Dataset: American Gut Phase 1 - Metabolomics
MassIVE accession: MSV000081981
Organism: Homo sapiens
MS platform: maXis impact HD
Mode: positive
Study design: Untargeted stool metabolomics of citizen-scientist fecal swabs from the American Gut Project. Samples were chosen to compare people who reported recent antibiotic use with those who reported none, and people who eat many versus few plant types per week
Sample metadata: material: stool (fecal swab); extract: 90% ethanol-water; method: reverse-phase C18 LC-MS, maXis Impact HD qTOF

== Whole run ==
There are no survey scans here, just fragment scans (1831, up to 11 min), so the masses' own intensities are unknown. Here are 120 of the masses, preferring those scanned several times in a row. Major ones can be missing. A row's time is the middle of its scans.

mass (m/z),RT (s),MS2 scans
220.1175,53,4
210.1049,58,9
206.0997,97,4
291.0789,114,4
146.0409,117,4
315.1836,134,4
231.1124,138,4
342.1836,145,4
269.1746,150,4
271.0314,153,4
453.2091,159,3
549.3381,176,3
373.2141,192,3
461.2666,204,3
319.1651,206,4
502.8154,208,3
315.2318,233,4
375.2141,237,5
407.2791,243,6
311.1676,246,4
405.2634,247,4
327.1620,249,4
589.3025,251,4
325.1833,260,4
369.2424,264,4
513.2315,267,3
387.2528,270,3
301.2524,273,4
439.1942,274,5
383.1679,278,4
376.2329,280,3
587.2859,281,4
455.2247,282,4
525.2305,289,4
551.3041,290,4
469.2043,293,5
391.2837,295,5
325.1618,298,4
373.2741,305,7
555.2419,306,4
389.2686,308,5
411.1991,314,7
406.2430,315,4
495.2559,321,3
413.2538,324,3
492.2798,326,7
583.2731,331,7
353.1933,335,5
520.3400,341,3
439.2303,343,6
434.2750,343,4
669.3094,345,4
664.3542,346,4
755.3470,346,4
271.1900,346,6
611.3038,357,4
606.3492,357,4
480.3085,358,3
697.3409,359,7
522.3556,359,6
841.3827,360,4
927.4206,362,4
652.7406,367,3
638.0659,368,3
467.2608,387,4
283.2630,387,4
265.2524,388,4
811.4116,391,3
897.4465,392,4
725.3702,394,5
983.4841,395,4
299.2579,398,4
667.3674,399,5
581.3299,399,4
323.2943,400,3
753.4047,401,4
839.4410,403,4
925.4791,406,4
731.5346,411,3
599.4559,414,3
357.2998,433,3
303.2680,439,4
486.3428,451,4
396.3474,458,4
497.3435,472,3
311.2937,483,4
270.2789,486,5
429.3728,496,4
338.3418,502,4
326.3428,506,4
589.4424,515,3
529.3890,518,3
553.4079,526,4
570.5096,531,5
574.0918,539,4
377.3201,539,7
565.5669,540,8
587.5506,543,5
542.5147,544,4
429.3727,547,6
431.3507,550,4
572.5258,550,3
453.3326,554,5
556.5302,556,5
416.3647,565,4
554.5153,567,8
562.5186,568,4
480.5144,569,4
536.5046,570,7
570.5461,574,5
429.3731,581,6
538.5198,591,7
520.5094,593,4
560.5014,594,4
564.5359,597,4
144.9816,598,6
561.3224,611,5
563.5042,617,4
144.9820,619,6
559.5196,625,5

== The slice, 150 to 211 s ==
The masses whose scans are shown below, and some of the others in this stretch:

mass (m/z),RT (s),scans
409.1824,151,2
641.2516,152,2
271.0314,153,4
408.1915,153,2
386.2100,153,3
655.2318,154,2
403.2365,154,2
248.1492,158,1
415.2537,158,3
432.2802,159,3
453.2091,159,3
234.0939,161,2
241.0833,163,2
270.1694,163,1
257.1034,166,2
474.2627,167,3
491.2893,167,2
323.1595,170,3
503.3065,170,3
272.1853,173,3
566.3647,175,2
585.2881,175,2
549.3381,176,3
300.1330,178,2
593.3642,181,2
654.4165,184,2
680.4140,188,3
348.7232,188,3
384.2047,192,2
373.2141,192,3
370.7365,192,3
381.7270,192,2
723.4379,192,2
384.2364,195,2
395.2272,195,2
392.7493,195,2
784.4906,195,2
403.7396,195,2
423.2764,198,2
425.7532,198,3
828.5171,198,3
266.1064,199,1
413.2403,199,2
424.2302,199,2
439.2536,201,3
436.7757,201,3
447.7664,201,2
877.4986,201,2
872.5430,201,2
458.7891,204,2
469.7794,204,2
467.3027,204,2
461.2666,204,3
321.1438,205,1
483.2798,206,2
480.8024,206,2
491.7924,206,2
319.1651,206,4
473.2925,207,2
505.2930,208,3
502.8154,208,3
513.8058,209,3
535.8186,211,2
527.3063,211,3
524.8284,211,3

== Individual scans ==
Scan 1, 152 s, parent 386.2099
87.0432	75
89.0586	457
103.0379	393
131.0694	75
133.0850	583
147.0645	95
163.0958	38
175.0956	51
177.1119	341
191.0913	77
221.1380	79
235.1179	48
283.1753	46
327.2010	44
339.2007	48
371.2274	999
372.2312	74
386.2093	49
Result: Likely magnesium adduct ion: MgC13H34N2O9+. Confidence 0.74.

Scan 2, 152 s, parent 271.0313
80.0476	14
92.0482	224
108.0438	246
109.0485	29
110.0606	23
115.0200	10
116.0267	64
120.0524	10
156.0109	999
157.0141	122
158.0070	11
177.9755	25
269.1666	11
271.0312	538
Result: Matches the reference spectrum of sulfamethizole. Formula C9H10N4O2S2, ion [M+H]+, structure Cc1nnc(NS(=O)(=O)c2ccc(N)cc2)s1.
Fragment ions:
  m/z 92.0482 C6H6N+ (piece *c1ccc(N)cc1)
  m/z 108.0438 C6H6NO+
  m/z 116.0267 C3H6N3S+
  m/z 156.0109 C6H6NO2S+ (piece *S(=O)(=O)c1ccc(N)cc1)
  m/z 271.0312 precursor

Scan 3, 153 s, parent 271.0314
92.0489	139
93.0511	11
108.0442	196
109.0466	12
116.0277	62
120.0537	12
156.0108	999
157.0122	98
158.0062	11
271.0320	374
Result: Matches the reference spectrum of sulfamethizole. Formula C9H10N4O2S2, ion [M+H]+, structure c1cc(S(=O)(=O)Nc2nnc(C)s2)ccc1N.
Fragment ions:
  m/z 92.0489 C6H6N+ (piece *c1ccc(N)cc1)
  m/z 108.0442 C6H6NO+
  m/z 116.0277 C3H6N3S+
  m/z 156.0108 C6H6NO2S+ (piece *S(=O)(=O)c1ccc(N)cc1)
  m/z 271.0320 precursor

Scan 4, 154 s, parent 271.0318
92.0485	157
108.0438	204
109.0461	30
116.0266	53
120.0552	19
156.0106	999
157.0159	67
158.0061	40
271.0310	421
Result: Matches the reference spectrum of sulfamethizole. Formula C9H10N4O2S2, ion [M+H]+, structure Cc1nnc(NS(=O)(=O)c2ccc(N)cc2)s1.
Fragment ions:
  m/z 92.0485 C6H6N+ (piece *c1ccc(N)cc1)
  m/z 108.0438 C6H6NO+
  m/z 116.0266 C3H6N3S+
  m/z 156.0106 C6H6NO2S+ (piece *S(=O)(=O)c1ccc(N)cc1)
  m/z 271.0310 precursor

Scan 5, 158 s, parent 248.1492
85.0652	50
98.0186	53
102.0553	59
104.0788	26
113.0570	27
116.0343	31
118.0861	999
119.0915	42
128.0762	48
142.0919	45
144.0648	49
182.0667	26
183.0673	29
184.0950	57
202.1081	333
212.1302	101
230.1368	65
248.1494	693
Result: Best ion formula, uncertain: C11H22NO5+. A better scan would help confirm this. Confidence 0.85.
Fragment ions:
  m/z 85.0652 C5H9O+
  m/z 102.0553 C4H8NO2+
  m/z 118.0861 C5H12NO2+
  m/z 144.0648 C6H10NO3+
  m/z 230.1368 C11H20NO4+ (H2O lost)
  m/z 248.1494 precursor

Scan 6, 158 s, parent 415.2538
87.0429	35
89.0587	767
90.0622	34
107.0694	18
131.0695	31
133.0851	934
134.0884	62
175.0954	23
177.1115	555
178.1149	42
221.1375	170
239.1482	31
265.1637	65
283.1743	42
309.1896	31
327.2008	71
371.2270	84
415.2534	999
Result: Level 2: Nonaethylene glycol | C18H38O10 | [M+H]+ | OCCOCCOCCOCCOCCOCCOCCOCCOCCO.
Fragment ions:
  m/z 87.0429 C4H7O2+
  m/z 89.0587 C4H9O2+ (piece *CCOCCO)
  m/z 107.0694 C4H11O3+ (piece *OCCOCCO)
  m/z 131.0695 C6H11O3+
  m/z 133.0851 C6H13O3+ (piece *CCOCCOCCO)
  m/z 175.0954 C8H15O4+
  m/z 177.1115 C8H17O4+ (piece *CCOCCOCCOCCO)
  m/z 221.1375 C10H21O5+ (piece *CCOCCOCCOCCOCCO)
  m/z 239.1482 C10H23O6+ (piece *OCCOCCOCCOCCOCCO)
  m/z 265.1637 C12H25O6+ (piece *CCOCCOCCOCCOCCOCCO)
  m/z 283.1743 C12H27O7+ (piece *OCCOCCOCCOCCOCCOCCO)
  m/z 309.1896 C14H29O7+ (piece *CCOCCOCCOCCOCCOCCOCCO)
  m/z 327.2008 C14H31O8+ (piece *OCCOCCOCCOCCOCCOCCOCCO)
  m/z 371.2270 C16H35O9+ (C2H4O lost)
  m/z 415.2534 precursor

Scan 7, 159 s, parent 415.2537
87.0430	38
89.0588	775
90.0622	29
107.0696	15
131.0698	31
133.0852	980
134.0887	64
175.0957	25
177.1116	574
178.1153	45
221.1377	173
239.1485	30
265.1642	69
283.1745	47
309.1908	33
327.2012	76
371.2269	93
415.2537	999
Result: [M+H]+, C18H38O10, OCCOCCOCCOCCOCCOCCOCCOCCOCCO, Nonaethylene glycol [level 2].
Fragment ions:
  m/z 87.0430 C4H7O2+
  m/z 89.0588 C4H9O2+ (piece *CCOCCO)
  m/z 107.0696 C4H11O3+ (piece *OCCOCCO)
  m/z 131.0698 C6H11O3+
  m/z 133.0852 C6H13O3+ (piece *CCOCCOCCO)
  m/z 175.0957 C8H15O4+
  m/z 177.1116 C8H17O4+ (piece *CCOCCOCCOCCO)
  m/z 221.1377 C10H21O5+ (piece *CCOCCOCCOCCOCCO)
  m/z 239.1485 C10H23O6+ (piece *OCCOCCOCCOCCOCCO)
  m/z 265.1642 C12H25O6+ (piece *CCOCCOCCOCCOCCOCCO)
  m/z 283.1745 C12H27O7+ (piece *OCCOCCOCCOCCOCCOCCO)
  m/z 309.1908 C14H29O7+ (piece *CCOCCOCCOCCOCCOCCOCCO)
  m/z 327.2012 C14H31O8+ (piece *OCCOCCOCCOCCOCCOCCOCCO)
  m/z 371.2269 C16H35O9+ (C2H4O lost)
  m/z 415.2537 precursor

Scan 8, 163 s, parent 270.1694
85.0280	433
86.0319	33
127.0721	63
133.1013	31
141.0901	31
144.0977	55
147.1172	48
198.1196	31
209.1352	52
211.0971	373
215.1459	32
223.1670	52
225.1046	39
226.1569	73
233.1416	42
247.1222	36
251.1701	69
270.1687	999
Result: Composition C14H24NO4+; not identified further.

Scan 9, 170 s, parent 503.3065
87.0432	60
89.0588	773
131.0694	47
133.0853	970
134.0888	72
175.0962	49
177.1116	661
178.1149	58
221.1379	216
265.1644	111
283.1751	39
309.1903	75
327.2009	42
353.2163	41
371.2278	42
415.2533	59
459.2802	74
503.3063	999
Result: C22H46O12, seen as [M+H]+. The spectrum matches undecaethylene glycol, OCCOCCOCCOCCOCCOCCOCCOCCOCCOCCOCCO (MSI level 2).
Fragment ions:
  m/z 87.0432 C4H7O2+
  m/z 89.0588 C4H9O2+ (piece *CCOCCO)
  m/z 131.0694 C6H11O3+
  m/z 133.0853 C6H13O3+ (piece *CCOCCOCCO)
  m/z 175.0962 C8H15O4+
  m/z 177.1116 C8H17O4+ (piece *CCOCCOCCOCCO)
  m/z 221.1379 C10H21O5+ (piece *CCOCCOCCOCCOCCO)
  m/z 265.1644 C12H25O6+ (piece *CCOCCOCCOCCOCCOCCO)
  m/z 283.1751 C12H27O7+ (piece *OCCOCCOCCOCCOCCOCCO)
  m/z 327.2009 C14H31O8+ (piece *OCCOCCOCCOCCOCCOCCOCCO)
  m/z 503.3063 precursor

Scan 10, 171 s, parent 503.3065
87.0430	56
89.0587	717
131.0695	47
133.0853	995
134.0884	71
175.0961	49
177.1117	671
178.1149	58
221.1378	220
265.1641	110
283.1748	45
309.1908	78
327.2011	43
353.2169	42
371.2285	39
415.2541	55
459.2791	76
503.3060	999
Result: undecaethylene glycol, C22H46O12, [M+H]+, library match (level 2). SMILES OCCOCCOCCOCCOCCOCCOCCOCCOCCOCCOCCO.
Fragment ions:
  m/z 87.0430 C4H7O2+
  m/z 89.0587 C4H9O2+ (piece *CCOCCO)
  m/z 131.0695 C6H11O3+
  m/z 133.0853 C6H13O3+ (piece *CCOCCOCCO)
  m/z 175.0961 C8H15O4+
  m/z 177.1117 C8H17O4+ (piece *CCOCCOCCOCCO)
  m/z 221.1378 C10H21O5+ (piece *CCOCCOCCOCCOCCO)
  m/z 265.1641 C12H25O6+ (piece *CCOCCOCCOCCOCCOCCO)
  m/z 283.1748 C12H27O7+ (piece *OCCOCCOCCOCCOCCOCCO)
  m/z 327.2011 C14H31O8+ (piece *OCCOCCOCCOCCOCCOCCOCCO)
  m/z 503.3060 precursor

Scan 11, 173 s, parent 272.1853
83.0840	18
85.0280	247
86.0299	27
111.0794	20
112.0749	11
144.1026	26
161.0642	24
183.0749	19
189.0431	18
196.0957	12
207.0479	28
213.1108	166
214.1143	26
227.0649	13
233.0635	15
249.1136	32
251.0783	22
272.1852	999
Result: Lipid: CAR 7:1 (C14H25NO4, [M+H]+).
Fragment ions:
  m/z 85.0280 C4H5O2+
  m/z 111.0794 C7H11O+
  m/z 112.0749 C6H10NO+
  m/z 213.1108 C11H17O4+ (C3H9N lost)
  m/z 272.1852 precursor

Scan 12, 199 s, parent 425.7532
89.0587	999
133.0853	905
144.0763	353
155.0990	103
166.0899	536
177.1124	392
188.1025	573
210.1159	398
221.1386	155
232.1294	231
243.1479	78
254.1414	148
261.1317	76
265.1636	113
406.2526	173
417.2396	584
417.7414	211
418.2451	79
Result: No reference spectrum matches. No confident formula. Fragments with one fitting formula: 144.0763 C5H10N3O2+, 89.0587 C4H9O2+.

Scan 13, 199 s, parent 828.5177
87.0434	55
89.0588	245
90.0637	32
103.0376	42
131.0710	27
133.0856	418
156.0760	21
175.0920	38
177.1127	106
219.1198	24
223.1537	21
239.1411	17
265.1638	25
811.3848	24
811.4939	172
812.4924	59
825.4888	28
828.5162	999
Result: [M+NH4]+ of C36H74O19; best candidate, uncertain: OCCOCCOCCOCCOCCOCCOCCOCCOCCOCCOCCOCCOCCOCCOCCOCCOCCOCCO. A better scan would help confirm this. Confidence 0.65.
Fragment ions:
  m/z 87.0434 C4H7O2+
  m/z 89.0588 C4H9O2+
  m/z 133.0856 C6H13O3+
  m/z 223.1537 C10H23O5+
  m/z 239.1411 C17H19O+
  m/z 265.1638 C12H25O6+
  m/z 828.5162 precursor
Structure candidates for C36H74O19 [M+NH4]+, most likely first:
  OCCOCCOCCOCCOCCOCCOCCOCCOCCOCCOCCOCCOCCOCCOCCOCCOCCOCCO, p=65%
  not listed, p=35%

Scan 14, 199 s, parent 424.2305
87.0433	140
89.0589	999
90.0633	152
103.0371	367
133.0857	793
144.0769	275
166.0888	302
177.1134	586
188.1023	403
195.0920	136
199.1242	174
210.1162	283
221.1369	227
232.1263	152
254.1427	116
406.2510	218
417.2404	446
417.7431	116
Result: Best ion formula, uncertain: C22H34NO7+. A better scan would help confirm this. Confidence 0.69.
Fragment ions:
  m/z 87.0433 C4H7O2+
  m/z 89.0589 C4H9O2+
  m/z 133.0857 C6H13O3+
  m/z 177.1134 C11H15NO+•
  m/z 221.1369 C10H21O5+

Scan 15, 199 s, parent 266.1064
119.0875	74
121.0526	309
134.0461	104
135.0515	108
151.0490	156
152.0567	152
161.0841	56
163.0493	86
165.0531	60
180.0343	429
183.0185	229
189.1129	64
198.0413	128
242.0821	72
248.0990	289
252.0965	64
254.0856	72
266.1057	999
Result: Likely formula C11H15N5OS ([M+H]+, ion C11H16N5OS+).

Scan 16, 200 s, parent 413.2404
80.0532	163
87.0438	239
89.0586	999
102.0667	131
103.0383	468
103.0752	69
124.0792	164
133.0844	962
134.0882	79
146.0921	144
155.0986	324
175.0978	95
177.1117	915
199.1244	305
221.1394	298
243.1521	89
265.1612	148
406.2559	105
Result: Likely magnesium adduct ion: MgC15H39N3O6S+. Confidence 0.61.

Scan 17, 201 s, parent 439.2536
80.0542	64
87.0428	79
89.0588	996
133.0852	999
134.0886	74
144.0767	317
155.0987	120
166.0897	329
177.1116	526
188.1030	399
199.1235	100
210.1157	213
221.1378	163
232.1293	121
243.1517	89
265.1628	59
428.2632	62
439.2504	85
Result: Best ion formula, uncertain: C20H39O10+. This ion alone may not settle the call. Confidence 0.85.
Fragment ions:
  m/z 87.0428 C4H7O2+
  m/z 89.0588 C4H9O2+
  m/z 133.0852 C6H13O3+
  m/z 177.1116 C8H17O4+
  m/z 221.1378 C10H21O5+
  m/z 265.1628 C12H25O6+
  m/z 439.2504 precursor

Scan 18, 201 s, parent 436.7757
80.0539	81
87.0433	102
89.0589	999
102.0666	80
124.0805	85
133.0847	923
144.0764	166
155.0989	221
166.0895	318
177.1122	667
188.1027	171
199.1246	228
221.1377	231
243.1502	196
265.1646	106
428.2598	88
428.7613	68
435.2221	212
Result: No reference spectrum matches. No confident formula. Fragments with one fitting formula: 144.0764 C5H10N3O2+, 89.0589 C4H9O2+, 87.0433 C4H7O2+.

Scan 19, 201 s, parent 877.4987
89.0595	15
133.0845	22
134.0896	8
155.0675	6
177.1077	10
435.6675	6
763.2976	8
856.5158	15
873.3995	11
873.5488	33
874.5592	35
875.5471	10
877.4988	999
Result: Composition C38H78NaO20+; not identified further. This ion alone may not settle the call.

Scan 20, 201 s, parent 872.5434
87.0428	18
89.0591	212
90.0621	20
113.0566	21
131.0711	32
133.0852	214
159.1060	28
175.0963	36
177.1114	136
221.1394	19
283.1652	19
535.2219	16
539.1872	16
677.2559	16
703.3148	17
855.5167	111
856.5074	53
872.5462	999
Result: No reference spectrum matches. No confident formula. Precursor loses NH3 to 855.5167. Fragments with one fitting formula: 89.0591 C4H9O2+.

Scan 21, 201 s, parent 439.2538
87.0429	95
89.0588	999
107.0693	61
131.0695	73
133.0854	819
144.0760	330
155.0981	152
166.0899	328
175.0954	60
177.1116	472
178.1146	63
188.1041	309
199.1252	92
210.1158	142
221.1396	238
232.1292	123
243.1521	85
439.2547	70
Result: Best ion formula, uncertain: C20H39O10+. This ion alone may not settle the call. Confidence 0.88.
Fragment ions:
  m/z 87.0429 C4H7O2+
  m/z 89.0588 C4H9O2+
  m/z 107.0693 C4H11O3+
  m/z 131.0695 C6H11O3+
  m/z 133.0854 C6H13O3+
  m/z 175.0954 C8H15O4+
  m/z 177.1116 C8H17O4+
  m/z 439.2547 precursor

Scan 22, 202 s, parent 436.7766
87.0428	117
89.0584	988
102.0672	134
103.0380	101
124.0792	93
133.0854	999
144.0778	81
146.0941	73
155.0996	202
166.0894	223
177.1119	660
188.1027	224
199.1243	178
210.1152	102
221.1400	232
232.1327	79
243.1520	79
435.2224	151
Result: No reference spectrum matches. No confident formula. Fragments with one fitting formula: 133.0854 C6H13O3+, 103.0380 C4H7O3+.

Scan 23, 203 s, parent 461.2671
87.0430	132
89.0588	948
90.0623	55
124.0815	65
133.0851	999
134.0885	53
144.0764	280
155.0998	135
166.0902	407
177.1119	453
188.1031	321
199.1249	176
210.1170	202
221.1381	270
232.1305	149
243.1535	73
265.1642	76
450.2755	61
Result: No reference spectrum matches. Candidate ion formulas, none certain: C23H42O7P+, score 0.35. Fragments with one fitting formula: 144.0764 C5H10N3O2+, 89.0588 C4H9O2+, 87.0430 C4H7O2+.

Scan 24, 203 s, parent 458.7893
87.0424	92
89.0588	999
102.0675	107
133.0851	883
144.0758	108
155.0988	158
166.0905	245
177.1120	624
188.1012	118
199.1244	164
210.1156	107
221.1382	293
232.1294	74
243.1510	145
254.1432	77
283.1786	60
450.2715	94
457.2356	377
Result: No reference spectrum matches. No confident formula. Fragments with one fitting formula: 144.0758 C5H10N3O2+, 89.0588 C4H9O2+.

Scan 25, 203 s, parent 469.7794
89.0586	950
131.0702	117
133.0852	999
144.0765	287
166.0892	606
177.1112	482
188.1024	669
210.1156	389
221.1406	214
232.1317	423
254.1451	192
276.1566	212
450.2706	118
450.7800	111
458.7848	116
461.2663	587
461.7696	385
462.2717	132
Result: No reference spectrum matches. No confident formula. Fragments with one fitting formula: 131.0702 C6H11O3+, 89.0586 C4H9O2+.

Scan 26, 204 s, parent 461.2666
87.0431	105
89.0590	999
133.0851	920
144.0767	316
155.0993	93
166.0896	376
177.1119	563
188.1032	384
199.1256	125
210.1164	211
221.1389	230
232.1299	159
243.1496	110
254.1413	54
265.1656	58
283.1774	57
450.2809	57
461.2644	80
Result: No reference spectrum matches. No confident formula. Fragments with one fitting formula: 89.0590 C4H9O2+, 87.0431 C4H7O2+.

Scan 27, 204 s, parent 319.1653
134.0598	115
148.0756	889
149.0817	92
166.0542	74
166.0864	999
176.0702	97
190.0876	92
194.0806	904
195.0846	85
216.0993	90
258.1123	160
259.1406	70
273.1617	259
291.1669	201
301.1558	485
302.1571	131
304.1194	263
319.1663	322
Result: Likely formula C17H22N2O4 ([M+H]+, ion C17H23N2O4+). A better scan would help confirm this. Confidence 0.84.
Fragment ions:
  m/z 134.0598 C8H8NO+
  m/z 148.0756 C9H10NO+
  m/z 166.0864 C9H12NO2+
  m/z 176.0702 C10H10NO2+
  m/z 194.0806 C10H12NO3+
  m/z 258.1123 C15H16NO3+ (C2H7NO lost)
  m/z 319.1663 precursor
Structure candidates for C17H22N2O4 [M+H]+, most likely first:
  CCc1c(Cc2[nH]c(C(=O)O)c(C)c2CC)[nH]c(C(=O)O)c1C, p=11%
  not listed, p=89%

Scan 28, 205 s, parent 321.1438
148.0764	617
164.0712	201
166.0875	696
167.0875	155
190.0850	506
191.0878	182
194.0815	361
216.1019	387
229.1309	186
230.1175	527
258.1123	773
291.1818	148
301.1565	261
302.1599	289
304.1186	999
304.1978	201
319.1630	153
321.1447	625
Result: Composition C16H21N2O5+; not identified further. A better scan would help confirm this.

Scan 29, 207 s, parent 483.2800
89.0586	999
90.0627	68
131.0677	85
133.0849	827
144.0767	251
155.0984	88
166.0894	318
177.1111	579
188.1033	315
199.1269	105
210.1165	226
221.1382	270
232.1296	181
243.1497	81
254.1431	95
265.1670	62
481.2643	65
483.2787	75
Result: Best ion formula, uncertain: C22H43O11+. This ion alone may not settle the call. Confidence 0.72.
Fragment ions:
  m/z 89.0586 C4H9O2+
  m/z 133.0849 C6H13O3+
  m/z 177.1111 C8H17O4+
  m/z 221.1382 C10H21O5+
  m/z 483.2787 precursor

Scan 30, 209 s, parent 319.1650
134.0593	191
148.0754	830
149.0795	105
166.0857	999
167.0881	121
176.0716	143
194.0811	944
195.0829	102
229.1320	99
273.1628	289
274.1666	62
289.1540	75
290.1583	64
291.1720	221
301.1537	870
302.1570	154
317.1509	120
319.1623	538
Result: Likely formula C17H22N2O4 ([M+H]+, ion C17H23N2O4+). Confidence 0.94.
Fragment ions:
  m/z 134.0593 C8H8NO+
  m/z 148.0754 C9H10NO+
  m/z 166.0857 C9H12NO2+
  m/z 194.0811 C10H12NO3+
  m/z 229.1320 C14H17N2O+ (C3H6O3 lost)
  m/z 289.1540 C16H21N2O3+ (CH2O lost)
  m/z 301.1537 C17H21N2O3+ (H2O lost)
  m/z 319.1623 precursor

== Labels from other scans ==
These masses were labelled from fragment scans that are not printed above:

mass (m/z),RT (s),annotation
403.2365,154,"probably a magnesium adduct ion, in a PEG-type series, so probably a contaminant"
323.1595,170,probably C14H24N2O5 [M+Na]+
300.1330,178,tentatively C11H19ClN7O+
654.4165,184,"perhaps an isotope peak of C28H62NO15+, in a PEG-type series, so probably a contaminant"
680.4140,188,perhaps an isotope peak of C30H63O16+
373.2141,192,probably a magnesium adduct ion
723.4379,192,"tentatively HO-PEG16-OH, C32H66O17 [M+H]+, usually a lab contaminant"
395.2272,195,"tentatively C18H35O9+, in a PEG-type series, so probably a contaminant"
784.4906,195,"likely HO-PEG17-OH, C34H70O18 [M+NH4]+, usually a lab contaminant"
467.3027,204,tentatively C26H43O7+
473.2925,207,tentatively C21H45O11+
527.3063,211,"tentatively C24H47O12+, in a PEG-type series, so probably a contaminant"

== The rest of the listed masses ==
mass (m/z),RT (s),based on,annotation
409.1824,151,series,"probably a PEG-type polymer or detergent, in a series with steps of C2H4O"
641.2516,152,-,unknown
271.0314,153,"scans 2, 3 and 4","putatively sulfamethizole, C9H10N4O2S2 [M+H]+, often an added standard"
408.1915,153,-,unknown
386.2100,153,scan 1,"probably a magnesium adduct ion, in a PEG-type series, so probably a contaminant"
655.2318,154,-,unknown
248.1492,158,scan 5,tentatively C11H22NO5+
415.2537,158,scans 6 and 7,"putatively Nonaethylene glycol, C18H38O10 [M+H]+, usually a lab contaminant"
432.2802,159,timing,"probably [M+NH4]+ of the molecule that gives 415.2537 (putatively Nonaethylene glycol), usually a lab contaminant"
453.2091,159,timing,"probably [M+K]+ of the molecule that gives 415.2537 (putatively Nonaethylene glycol), usually a lab contaminant"
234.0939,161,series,"probably a PEG-type polymer or detergent, in a series with steps of C2H4O"
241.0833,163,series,"probably a PEG-type polymer or detergent, in a series with steps of C2H4O"
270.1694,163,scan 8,probably C14H24NO4+
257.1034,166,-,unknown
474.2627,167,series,"probably a PEG-type polymer or detergent, in a series with steps of C2H4O"
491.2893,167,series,"probably a PEG-type polymer or detergent, in a series with steps of C2H4O"
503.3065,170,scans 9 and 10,"putatively undecaethylene glycol, C22H46O12 [M+H]+, usually a lab contaminant"
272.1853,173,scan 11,"CAR 7:1, C14H25NO4 [M+H]+"
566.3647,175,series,"probably a PEG-type polymer or detergent, in a series with steps of C2H4O"
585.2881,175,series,"probably a PEG-type polymer or detergent, in a series with steps of C2H4O"
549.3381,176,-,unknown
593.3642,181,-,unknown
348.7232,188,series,"probably a PEG-type polymer or detergent, in a series with steps of C2H4O"
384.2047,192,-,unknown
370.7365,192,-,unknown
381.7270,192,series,"probably a PEG-type polymer or detergent, in a series with steps of C2H4O"
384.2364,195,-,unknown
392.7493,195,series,"probably a PEG-type polymer or detergent, in a series with steps of C2H4O"
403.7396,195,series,"probably a PEG-type polymer or detergent, in a series with steps of C2H4O"
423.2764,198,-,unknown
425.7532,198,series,"probably a PEG-type polymer or detergent, in a series with steps of C2H4O"
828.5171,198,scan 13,"tentatively OCCOCCOCCOCCOCCOCCOCCOCCOCCOCCOCCOCCOCCOCCOCCOCCOCCOCCO, C36H74O19 [M+NH4]+, usually a lab contaminant"
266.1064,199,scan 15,probably C11H15N5OS [M+H]+
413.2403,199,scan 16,probably a magnesium adduct ion
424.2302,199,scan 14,"tentatively C22H34NO7+, in a PEG-type series, so probably a contaminant"
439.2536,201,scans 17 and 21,"tentatively C20H39O10+, in a PEG-type series, so probably a contaminant"
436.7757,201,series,"probably a PEG-type polymer or detergent, in a series with steps of C2H4O"
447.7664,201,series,"probably a PEG-type polymer or detergent, in a series with steps of C2H4O"
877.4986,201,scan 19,probably C38H78NaO20+
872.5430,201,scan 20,unknown
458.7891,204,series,"probably a PEG-type polymer or detergent, in a series with steps of C2H4O"
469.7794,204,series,"probably a PEG-type polymer or detergent, in a series with steps of C2H4O"
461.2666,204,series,"probably a PEG-type polymer or detergent, in a series with steps of C2H4O"
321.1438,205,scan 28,probably C16H21N2O5+
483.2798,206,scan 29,"tentatively C22H43O11+, in a PEG-type series, so probably a contaminant"
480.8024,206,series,"probably a PEG-type polymer or detergent, in a series with steps of C2H4O"
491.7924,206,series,"probably a PEG-type polymer or detergent, in a series with steps of C2H4O"
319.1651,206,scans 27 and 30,probably C17H22N2O4 [M+H]+
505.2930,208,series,"probably a PEG-type polymer or detergent, in a series with steps of C2H4O"
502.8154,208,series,"probably a PEG-type polymer or detergent, in a series with steps of C2H4O"
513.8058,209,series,"probably a PEG-type polymer or detergent, in a series with steps of C2H4O"
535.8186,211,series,"probably a PEG-type polymer or detergent, in a series with steps of C2H4O"
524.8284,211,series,"probably a PEG-type polymer or detergent, in a series with steps of C2H4O"

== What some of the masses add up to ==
- At 158 s, 3 masses probably come from one molecule, putatively Nonaethylene glycol (C18H38O10), usually a lab contaminant: 415.2537 [M+H]+, 432.2802 [M+NH4]+ and 453.2091 [M+K]+.